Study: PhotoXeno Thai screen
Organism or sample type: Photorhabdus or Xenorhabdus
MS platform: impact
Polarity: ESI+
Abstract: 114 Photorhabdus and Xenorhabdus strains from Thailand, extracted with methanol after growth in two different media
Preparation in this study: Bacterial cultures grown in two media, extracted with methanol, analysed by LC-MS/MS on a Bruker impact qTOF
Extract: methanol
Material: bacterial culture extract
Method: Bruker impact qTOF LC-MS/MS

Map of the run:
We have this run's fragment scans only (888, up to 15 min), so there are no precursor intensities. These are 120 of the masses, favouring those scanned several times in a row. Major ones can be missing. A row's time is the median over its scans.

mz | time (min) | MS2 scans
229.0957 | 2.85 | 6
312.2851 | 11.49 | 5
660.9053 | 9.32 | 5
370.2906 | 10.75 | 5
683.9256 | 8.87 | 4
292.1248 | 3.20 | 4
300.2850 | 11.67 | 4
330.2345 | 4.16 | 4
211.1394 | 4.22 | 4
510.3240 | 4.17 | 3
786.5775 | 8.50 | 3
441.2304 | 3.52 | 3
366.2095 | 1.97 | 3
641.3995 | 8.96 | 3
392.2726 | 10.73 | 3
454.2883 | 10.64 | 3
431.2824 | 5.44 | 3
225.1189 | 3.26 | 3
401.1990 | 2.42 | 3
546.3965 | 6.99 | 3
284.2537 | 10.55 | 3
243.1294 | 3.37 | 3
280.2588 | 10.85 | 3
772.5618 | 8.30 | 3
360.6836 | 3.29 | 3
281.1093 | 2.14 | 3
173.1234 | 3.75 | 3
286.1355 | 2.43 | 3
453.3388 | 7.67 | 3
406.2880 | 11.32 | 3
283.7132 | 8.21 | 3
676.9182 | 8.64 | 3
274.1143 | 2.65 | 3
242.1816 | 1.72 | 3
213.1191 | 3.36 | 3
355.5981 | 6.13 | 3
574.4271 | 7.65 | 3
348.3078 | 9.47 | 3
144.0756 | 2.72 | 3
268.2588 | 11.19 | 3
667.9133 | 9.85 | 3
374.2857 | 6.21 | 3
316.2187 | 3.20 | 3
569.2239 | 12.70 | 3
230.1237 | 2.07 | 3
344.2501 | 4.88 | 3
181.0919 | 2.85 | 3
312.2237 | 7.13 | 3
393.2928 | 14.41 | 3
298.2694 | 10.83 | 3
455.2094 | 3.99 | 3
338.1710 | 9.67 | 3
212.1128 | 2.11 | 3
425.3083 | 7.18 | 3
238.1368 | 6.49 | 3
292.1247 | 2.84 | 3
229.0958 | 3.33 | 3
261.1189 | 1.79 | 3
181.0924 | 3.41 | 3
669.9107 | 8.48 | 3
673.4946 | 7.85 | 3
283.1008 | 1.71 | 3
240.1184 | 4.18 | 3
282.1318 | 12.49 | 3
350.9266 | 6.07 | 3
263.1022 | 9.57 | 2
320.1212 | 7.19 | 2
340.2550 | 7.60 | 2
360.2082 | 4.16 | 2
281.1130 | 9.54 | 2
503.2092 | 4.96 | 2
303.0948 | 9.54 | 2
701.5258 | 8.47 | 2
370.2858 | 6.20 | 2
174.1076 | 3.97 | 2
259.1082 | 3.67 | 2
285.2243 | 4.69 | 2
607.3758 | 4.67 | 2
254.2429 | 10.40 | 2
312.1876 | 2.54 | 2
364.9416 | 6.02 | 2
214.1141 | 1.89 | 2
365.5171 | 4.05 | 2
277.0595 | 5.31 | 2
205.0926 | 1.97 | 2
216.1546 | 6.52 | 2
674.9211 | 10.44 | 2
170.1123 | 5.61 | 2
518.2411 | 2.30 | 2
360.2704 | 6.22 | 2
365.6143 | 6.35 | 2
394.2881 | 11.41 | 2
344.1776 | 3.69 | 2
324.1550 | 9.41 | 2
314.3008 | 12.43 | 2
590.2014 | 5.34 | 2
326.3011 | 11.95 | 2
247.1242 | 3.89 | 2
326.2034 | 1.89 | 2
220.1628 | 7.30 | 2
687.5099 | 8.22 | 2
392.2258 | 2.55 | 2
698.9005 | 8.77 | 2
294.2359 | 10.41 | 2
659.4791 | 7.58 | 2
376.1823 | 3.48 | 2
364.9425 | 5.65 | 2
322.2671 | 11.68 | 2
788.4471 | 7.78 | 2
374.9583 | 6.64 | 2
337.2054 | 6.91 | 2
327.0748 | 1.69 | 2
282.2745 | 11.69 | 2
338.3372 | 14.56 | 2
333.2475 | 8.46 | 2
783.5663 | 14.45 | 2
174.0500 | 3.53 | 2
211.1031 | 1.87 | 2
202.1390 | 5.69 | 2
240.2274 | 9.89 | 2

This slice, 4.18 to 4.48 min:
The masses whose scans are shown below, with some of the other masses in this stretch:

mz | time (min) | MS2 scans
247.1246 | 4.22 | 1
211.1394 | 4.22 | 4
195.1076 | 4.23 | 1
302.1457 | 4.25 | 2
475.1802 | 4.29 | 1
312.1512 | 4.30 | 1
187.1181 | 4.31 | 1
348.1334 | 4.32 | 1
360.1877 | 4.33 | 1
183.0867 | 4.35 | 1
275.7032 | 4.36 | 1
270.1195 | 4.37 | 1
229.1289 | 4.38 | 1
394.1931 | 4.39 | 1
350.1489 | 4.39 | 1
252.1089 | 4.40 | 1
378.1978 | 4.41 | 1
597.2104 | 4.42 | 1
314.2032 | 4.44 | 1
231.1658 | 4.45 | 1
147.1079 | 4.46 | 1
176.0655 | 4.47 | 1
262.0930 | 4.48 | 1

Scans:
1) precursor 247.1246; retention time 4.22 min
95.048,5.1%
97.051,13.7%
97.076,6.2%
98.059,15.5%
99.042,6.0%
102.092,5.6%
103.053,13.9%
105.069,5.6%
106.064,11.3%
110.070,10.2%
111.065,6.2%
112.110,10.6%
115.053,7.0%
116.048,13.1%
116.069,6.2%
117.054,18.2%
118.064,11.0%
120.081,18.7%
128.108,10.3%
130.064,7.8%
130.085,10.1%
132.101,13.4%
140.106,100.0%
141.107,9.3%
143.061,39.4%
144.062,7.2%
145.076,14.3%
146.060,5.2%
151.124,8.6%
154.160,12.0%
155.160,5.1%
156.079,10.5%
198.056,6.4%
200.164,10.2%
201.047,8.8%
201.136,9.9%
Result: Ranked ion formulas (unconfirmed): C10H19N2O5+, score 0.08. Fragments with one fitting formula: 151.124 C9H15N2+, 116.069 C5H10NO2+, 112.110 C7H14N+.

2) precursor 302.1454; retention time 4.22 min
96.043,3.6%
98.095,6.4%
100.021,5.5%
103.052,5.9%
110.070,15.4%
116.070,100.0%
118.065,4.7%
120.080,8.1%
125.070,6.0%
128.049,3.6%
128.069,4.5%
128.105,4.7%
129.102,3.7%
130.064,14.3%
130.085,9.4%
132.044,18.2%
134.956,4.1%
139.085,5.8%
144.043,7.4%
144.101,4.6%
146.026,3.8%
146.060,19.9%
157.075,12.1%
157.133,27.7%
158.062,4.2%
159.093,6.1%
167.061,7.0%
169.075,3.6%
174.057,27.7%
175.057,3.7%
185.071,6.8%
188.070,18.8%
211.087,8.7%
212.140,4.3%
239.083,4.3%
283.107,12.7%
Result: Fragments with one fitting formula: 116.070 C5H10NO2+, 98.095 C6H12N+.

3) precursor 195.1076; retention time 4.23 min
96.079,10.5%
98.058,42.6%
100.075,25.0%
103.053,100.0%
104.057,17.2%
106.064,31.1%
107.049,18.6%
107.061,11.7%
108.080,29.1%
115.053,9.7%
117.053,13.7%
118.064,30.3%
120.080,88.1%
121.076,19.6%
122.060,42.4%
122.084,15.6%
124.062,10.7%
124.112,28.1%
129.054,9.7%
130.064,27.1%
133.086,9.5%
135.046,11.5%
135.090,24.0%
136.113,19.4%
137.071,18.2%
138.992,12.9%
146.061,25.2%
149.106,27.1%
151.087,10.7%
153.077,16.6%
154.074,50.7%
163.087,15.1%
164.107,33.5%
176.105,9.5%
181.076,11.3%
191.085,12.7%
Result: Fragments with one fitting formula: 136.113 C9H14N+, 124.112 C8H14N+.

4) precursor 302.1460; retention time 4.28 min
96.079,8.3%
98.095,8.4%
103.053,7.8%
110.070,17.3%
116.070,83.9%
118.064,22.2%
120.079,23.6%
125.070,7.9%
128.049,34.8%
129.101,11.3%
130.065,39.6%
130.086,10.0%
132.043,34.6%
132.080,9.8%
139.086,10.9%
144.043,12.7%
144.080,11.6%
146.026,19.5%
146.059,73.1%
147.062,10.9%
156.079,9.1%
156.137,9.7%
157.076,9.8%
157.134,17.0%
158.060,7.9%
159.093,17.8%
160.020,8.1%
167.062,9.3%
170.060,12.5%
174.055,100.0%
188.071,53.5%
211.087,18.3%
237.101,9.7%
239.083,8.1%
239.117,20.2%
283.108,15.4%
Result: [M+H]+ of C16H19N3O3; a weak lead is trp-pro, NC(Cc1c[nH]c2ccccc12)C(=O)N1CCCC1C(=O)O or something close to it. A better scan would help confirm this.
Fragment ions:
- 96.079 = C6H10N+
- 98.095 = C6H12N+
- 103.053 = C8H7+ (C8H13N3O3 lost)
- 110.070 = C5H8N3+ (C11H12O3 lost)
- 116.070 = C5H10NO2+ (C11H10N2O lost)
- 118.064 = C8H8N+ (C8H12N2O3 lost)
- 120.079 = C8H10N+ (C8H10N2O3 lost)
- 125.070 = C6H9N2O+ (C10H11NO2 lost)
- 128.049 = C9H6N+ (C7H14N2O3 lost)
- 130.065 = C9H8N+ (C7H12N2O3 lost)
- 130.086 = C6H12NO2+ (C10H8N2O lost)
- 132.043 = C8H6NO+ (C8H14N2O2 lost)
- 132.080 = C9H10N+ (C7H10N2O3 lost)
- 139.086 = C7H11N2O+ (C9H9NO2 lost)
- 144.043 = C9H6NO+ (C7H14N2O2 lost)
- 144.080 = C10H10N+ (C6H10N2O3 lost)
- 146.059 = C9H8NO+ (C7H12N2O2 lost)
- 156.079 = C11H10N+ (C5H10N2O3 lost)
- 157.076 = C10H9N2+ (C6H11NO3 lost)
- 158.060 = C10H8NO+ (C6H12N2O2 lost)
- 159.093 = C10H11N2+ (C6H9NO3 lost)
- 170.060 = C11H8NO+ (C5H12N2O2 lost)
- 174.055 = C10H8NO2+ (C6H12N2O lost)
- 188.071 = C11H10NO2+ (C5H10N2O lost)
- 211.087 = C13H11N2O+ (C3H9NO2 lost)
- 237.101 = C15H13N2O+
- 239.083 = C14H11N2O2+
- 239.117 = C15H15N2O+ (CH5NO2 lost)

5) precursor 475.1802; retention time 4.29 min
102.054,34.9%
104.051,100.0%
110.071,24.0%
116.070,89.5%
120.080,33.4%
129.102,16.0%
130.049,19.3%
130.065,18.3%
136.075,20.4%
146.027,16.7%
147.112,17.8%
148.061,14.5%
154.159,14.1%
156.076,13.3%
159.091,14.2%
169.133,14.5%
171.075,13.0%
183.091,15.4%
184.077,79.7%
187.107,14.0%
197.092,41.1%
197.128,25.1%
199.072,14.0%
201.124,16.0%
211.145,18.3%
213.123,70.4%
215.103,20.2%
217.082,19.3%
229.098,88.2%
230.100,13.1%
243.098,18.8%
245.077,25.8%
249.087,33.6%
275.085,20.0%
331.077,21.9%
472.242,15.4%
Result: Fragments with one fitting formula: 154.159 C10H20N+, 116.070 C5H10NO2+, 102.054 C4H8NO2+.

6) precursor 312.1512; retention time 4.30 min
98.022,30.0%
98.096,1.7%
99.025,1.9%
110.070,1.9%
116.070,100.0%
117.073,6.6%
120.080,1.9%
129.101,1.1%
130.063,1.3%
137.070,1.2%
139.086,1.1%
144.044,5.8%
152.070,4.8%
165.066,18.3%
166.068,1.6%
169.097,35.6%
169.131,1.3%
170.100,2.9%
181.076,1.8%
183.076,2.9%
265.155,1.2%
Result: C14H22N3O5+; most likely C14H21N3O5 as [M+H]+. No structure assigned. Class: Carboxylic acids and derivatives.
Fragment ions:
- 98.022 = C4H4NO2+
- 116.070 = C5H10NO2+ (C9H12N2O3 lost)
- 144.044 = C9H6NO+
- 152.070 = C8H10NO2+ (C6H12N2O3 lost)
- 165.066 = C8H9N2O2+ (C6H13NO3 lost)
- 169.097 = C8H13N2O2+ (C6H9NO3 lost)

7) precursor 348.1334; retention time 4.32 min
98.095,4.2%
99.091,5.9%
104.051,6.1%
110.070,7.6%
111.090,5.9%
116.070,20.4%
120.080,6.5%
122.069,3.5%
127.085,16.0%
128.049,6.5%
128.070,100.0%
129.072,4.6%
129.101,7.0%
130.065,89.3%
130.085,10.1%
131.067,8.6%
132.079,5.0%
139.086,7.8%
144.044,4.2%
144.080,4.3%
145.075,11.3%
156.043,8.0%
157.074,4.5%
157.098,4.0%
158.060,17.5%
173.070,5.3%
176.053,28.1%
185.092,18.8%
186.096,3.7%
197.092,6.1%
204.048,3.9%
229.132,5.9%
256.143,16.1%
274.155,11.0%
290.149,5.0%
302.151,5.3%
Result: Ranked ion formulas (unconfirmed): C17H22N3O3S+, score 0.08. Fragments with one fitting formula: 116.070 C5H10NO2+, 99.091 C5H11N2+.

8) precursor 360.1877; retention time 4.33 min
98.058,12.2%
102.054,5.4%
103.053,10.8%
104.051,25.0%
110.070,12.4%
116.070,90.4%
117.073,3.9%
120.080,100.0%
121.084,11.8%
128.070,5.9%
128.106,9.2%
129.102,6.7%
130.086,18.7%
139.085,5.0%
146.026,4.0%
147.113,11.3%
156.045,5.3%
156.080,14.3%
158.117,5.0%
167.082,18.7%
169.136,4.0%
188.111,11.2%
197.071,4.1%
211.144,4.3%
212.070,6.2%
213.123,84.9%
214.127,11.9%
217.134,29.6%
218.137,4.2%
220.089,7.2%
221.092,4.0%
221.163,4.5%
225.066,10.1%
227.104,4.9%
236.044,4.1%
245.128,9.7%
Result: [M+H]+ of C19H25N3O4; probably Phe-Pro-Pro, NC(Cc1ccccc1)C(=O)N1CCCC1C(=O)N1CCCC1C(=O)O or a near isomer.
Fragment ions:
- 98.058 = C5H8NO+
- 102.054 = C4H8NO2+
- 103.053 = C8H7+
- 110.070 = C5H8N3+
- 116.070 = C5H10NO2+
- 120.080 = C8H10N+
- 128.070 = C6H10NO2+
- 128.106 = C7H14NO+
- 130.086 = C6H12NO2+
- 139.085 = C7H11N2O+
- 147.113 = C6H15N2O2+
- 156.045 = C10H6NO+
- 156.080 = C11H10N+
- 158.117 = C8H16NO2+
- 167.082 = C8H11N2O2+ (C11H15NO2 lost)
- 197.071 = C12H9N2O+ (C7H17NO3 lost)
- 211.144 = C11H19N2O2+ (C8H7NO2 lost)
- 212.070 = C13H10NO2+ (C6H16N2O2 lost)
- 213.123 = C10H17N2O3+ (C9H9NO lost)
- 217.134 = C13H17N2O+ (C6H9NO3 lost)
- 221.092 = C11H13N2O3+ (C8H13NO lost)
- 221.163 = C13H21N2O+ (C6H5NO3 lost)
- 245.128 = C14H17N2O2+ (C5H9NO2 lost)

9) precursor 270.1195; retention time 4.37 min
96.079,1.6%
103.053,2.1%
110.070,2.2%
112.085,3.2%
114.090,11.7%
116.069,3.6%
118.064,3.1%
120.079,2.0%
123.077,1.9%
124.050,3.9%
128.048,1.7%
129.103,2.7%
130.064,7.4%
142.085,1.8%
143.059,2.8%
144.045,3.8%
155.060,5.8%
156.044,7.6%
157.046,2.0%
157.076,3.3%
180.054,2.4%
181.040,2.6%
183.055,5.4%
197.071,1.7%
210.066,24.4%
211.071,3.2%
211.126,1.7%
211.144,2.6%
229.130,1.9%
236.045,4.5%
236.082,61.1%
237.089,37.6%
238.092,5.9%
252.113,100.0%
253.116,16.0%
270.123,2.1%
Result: Likely calcium adduct ion: CaC12H24NOS+.

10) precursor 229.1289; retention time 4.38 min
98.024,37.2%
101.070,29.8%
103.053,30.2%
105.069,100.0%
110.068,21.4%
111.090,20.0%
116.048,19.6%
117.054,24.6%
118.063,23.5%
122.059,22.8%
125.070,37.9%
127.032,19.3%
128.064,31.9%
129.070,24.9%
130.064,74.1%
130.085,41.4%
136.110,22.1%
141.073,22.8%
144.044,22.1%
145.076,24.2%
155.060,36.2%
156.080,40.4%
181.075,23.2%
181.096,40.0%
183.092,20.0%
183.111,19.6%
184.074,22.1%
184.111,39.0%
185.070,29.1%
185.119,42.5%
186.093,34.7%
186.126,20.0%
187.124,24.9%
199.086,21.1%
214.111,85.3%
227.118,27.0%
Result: Fragments with one fitting formula: 101.070 C4H9N2O+, 98.024 C4H4NO2+.

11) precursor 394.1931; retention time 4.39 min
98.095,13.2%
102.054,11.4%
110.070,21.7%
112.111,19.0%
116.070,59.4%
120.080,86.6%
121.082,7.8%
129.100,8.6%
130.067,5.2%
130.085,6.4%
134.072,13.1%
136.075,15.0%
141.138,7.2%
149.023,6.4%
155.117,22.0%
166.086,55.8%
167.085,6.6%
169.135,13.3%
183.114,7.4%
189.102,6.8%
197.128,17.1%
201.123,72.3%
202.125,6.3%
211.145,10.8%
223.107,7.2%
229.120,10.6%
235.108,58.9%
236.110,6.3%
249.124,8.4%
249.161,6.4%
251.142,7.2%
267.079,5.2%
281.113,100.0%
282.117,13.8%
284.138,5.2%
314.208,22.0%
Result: Best ion formula, uncertain: C19H28N3O6+.
Fragment ions:
- 98.095 = C6H12N+
- 102.054 = C4H8NO2+
- 110.070 = C5H8N3+
- 112.111 = C7H14N+
- 116.070 = C5H10NO2+
- 120.080 = C8H10N+
- 130.085 = C6H12NO2+
- 136.075 = C8H10NO+
- 141.138 = C8H17N2+
- 149.023 = C8H5O3+
- 155.117 = C8H15N2O+
- 166.086 = C9H12NO2+
- 167.085 = C13H11+
- 183.114 = C9H15N2O2+
- 189.102 = C11H13N2O+
- 197.128 = C10H17N2O2+ (C9H11NO4 lost)
- 201.123 = C9H17N2O3+ (C10H11NO3 lost)
- 223.107 = C11H15N2O3+ (C8H13NO3 lost)
- 229.120 = C15H17O2+ (C4H11N3O4 lost)
- 235.108 = C12H15N2O3+ (C7H13NO3 lost)
- 249.161 = C14H21N2O2+ (C5H7NO4 lost)
- 251.142 = C18H19O+
- 284.138 = C16H18N3O2+

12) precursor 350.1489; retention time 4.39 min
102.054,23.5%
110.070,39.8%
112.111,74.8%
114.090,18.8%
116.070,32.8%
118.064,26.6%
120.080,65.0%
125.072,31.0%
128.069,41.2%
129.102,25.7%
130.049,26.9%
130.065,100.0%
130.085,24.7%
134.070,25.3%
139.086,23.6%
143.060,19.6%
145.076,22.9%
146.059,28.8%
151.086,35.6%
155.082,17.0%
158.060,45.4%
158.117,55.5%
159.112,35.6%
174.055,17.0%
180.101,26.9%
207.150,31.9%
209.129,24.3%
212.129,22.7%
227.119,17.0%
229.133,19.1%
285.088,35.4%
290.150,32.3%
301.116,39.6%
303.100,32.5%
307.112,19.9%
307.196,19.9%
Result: Precursor loses C2H8NO4P to 209.129. Fragments with one fitting formula: 116.070 C5H10NO2+, 112.111 C7H14N+, 102.054 C4H8NO2+.

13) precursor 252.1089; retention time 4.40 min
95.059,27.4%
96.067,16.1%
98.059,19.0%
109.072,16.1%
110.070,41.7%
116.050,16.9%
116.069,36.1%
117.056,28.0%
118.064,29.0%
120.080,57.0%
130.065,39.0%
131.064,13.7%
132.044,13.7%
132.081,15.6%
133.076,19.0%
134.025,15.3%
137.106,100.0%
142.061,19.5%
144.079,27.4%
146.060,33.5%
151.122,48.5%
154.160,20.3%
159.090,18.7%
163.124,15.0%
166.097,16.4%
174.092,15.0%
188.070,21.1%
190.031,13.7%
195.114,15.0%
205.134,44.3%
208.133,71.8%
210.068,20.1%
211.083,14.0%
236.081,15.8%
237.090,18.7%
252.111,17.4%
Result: Fragments with one fitting formula: 116.069 C5H10NO2+.

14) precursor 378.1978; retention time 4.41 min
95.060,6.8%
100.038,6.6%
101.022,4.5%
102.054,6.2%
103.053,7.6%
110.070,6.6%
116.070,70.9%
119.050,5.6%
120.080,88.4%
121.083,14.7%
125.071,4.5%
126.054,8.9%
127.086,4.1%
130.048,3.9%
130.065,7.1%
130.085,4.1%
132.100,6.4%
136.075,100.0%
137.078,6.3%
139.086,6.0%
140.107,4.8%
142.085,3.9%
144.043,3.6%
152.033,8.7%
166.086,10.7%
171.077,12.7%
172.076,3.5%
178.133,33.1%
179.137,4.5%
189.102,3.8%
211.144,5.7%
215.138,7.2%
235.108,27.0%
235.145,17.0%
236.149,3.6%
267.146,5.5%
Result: [M+H]+ of C19H27N3O5; a weak lead is Tyr-Val-Pro, CC(C)C(NC(=O)C(N)Cc1ccc(O)cc1)C(=O)N1CCCC1C(=O)O or something close to it. Class: Carboxylic acids and derivatives.
Fragment ions:
- 95.060 = C5H7N2+
- 100.038 = C4H6NO2+
- 102.054 = C4H8NO2+
- 103.053 = C8H7+
- 110.070 = C5H8N3+
- 116.070 = C5H10NO2+
- 119.050 = C8H7O+
- 120.080 = C8H10N+
- 125.071 = C6H9N2O+
- 126.054 = C6H8NO2+
- 127.086 = C6H11N2O+
- 130.065 = C9H8N+
- 130.085 = C6H12NO2+
- 132.100 = C6H14NO2+
- 136.075 = C8H10NO+
- 139.086 = C7H11N2O+
- 140.107 = C8H14NO+
- 152.033 = C7H6NO3+
- 166.086 = C9H12NO2+
- 171.077 = C7H11N2O3+
- 178.133 = C10H16N3+
- 211.144 = C11H19N2O2+ (C8H9NO3 lost)
- 215.138 = C10H19N2O3+ (C9H9NO2 lost)
- 267.146 = C17H19N2O+
Chance of each structure for C19H27N3O5 [M+H]+:
- Tyr-Val-Pro, CC(C)C(NC(=O)C(N)Cc1ccc(O)cc1)C(=O)N1CCCC1C(=O)O, p=0.17
- Val-Tyr-Pro, CC(C)C(N)C(=O)NC(Cc1ccc(O)cc1)C(=O)N1CCCC1C(=O)O, p=0.05
- none of these, p=0.78

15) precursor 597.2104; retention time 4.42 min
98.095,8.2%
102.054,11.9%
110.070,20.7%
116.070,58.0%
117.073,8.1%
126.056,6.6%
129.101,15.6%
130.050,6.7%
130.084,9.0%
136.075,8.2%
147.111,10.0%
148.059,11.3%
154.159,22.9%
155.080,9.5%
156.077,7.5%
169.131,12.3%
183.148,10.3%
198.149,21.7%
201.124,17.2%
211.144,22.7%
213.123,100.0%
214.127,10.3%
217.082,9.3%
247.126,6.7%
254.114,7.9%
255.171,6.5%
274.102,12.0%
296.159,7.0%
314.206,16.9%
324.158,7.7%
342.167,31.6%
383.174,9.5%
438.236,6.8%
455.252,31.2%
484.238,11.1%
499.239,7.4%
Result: Fragments with one fitting formula: 154.159 C10H20N+, 116.070 C5H10NO2+, 102.054 C4H8NO2+, 98.095 C6H12N+.

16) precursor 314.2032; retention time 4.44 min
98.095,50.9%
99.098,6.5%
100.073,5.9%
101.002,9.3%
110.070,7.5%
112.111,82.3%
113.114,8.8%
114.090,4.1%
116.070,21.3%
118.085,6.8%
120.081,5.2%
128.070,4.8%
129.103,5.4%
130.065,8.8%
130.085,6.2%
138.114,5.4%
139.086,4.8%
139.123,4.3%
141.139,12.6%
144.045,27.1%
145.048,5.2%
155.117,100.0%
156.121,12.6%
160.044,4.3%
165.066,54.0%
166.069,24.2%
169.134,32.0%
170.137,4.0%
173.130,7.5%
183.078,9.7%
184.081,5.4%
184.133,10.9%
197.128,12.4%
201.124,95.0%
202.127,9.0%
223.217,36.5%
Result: Ion formula C15H28N3O4+; adduct and structure open. Class: Carboxylic acids and derivatives. A better scan would help confirm this.
Fragment ions:
- 98.095 = C6H12N+
- 110.070 = C5H8N3+
- 112.111 = C7H14N+
- 114.090 = C6H12NO+
- 116.070 = C5H10NO2+ (C10H18N2O2 lost)
- 118.085 = C5H12NO2+ (C10H16N2O2 lost)
- 120.081 = C8H10N+ (C7H18N2O4 lost)
- 128.070 = C6H10NO2+ (C9H18N2O2 lost)
- 130.065 = C9H8N+
- 130.085 = C6H12NO2+ (C9H16N2O2 lost)
- 139.086 = C7H11N2O+ (C8H17NO3 lost)
- 139.123 = C8H15N2+ (C7H13NO4 lost)
- 141.139 = C8H17N2+ (C7H11NO4 lost)
- 144.045 = C9H6NO+
- 155.117 = C8H15N2O+ (C7H13NO3 lost)
- 165.066 = C8H9N2O2+
- 169.134 = C9H17N2O+ (C6H11NO3 lost)
- 173.130 = C13H17+
- 184.133 = C10H18NO2+ (C5H10N2O2 lost)
- 197.128 = C10H17N2O2+ (C5H11NO2 lost)
- 201.124 = C9H17N2O3+ (C6H11NO lost)
- 223.217 = C14H27N2+ (CHNO4 lost)

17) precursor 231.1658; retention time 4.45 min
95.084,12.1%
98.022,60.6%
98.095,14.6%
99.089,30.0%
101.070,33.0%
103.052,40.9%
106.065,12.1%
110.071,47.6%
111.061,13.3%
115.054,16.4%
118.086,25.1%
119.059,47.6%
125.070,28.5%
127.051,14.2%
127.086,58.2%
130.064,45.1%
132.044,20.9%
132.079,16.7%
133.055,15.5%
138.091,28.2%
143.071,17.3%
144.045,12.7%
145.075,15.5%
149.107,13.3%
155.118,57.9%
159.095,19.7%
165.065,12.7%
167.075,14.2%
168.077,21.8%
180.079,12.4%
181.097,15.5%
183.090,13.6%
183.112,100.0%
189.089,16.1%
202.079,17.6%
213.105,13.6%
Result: Unknown.

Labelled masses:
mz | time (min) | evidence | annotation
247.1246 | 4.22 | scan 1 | unassigned
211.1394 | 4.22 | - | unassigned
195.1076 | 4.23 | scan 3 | unassigned
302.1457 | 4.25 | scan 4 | tentatively trp-pro or an isomer, C16H19N3O3 [M+H]+
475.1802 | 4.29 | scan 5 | unassigned
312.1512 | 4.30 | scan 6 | probably C14H21N3O5 [M+H]+
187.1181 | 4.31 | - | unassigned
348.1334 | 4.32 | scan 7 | unassigned
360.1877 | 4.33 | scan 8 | likely Phe-Pro-Pro or an isomer, C19H25N3O4 [M+H]+
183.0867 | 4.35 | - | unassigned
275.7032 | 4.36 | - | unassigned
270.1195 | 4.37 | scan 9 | probably a calcium adduct ion
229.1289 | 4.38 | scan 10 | unassigned
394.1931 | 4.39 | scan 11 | tentatively C19H28N3O6+
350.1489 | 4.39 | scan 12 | unassigned
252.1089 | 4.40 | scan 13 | unassigned
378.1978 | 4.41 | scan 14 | tentatively Tyr-Val-Pro or an isomer, C19H27N3O5 [M+H]+
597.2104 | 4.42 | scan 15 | unassigned
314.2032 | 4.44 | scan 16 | probably C15H28N3O4+
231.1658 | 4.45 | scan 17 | unassigned
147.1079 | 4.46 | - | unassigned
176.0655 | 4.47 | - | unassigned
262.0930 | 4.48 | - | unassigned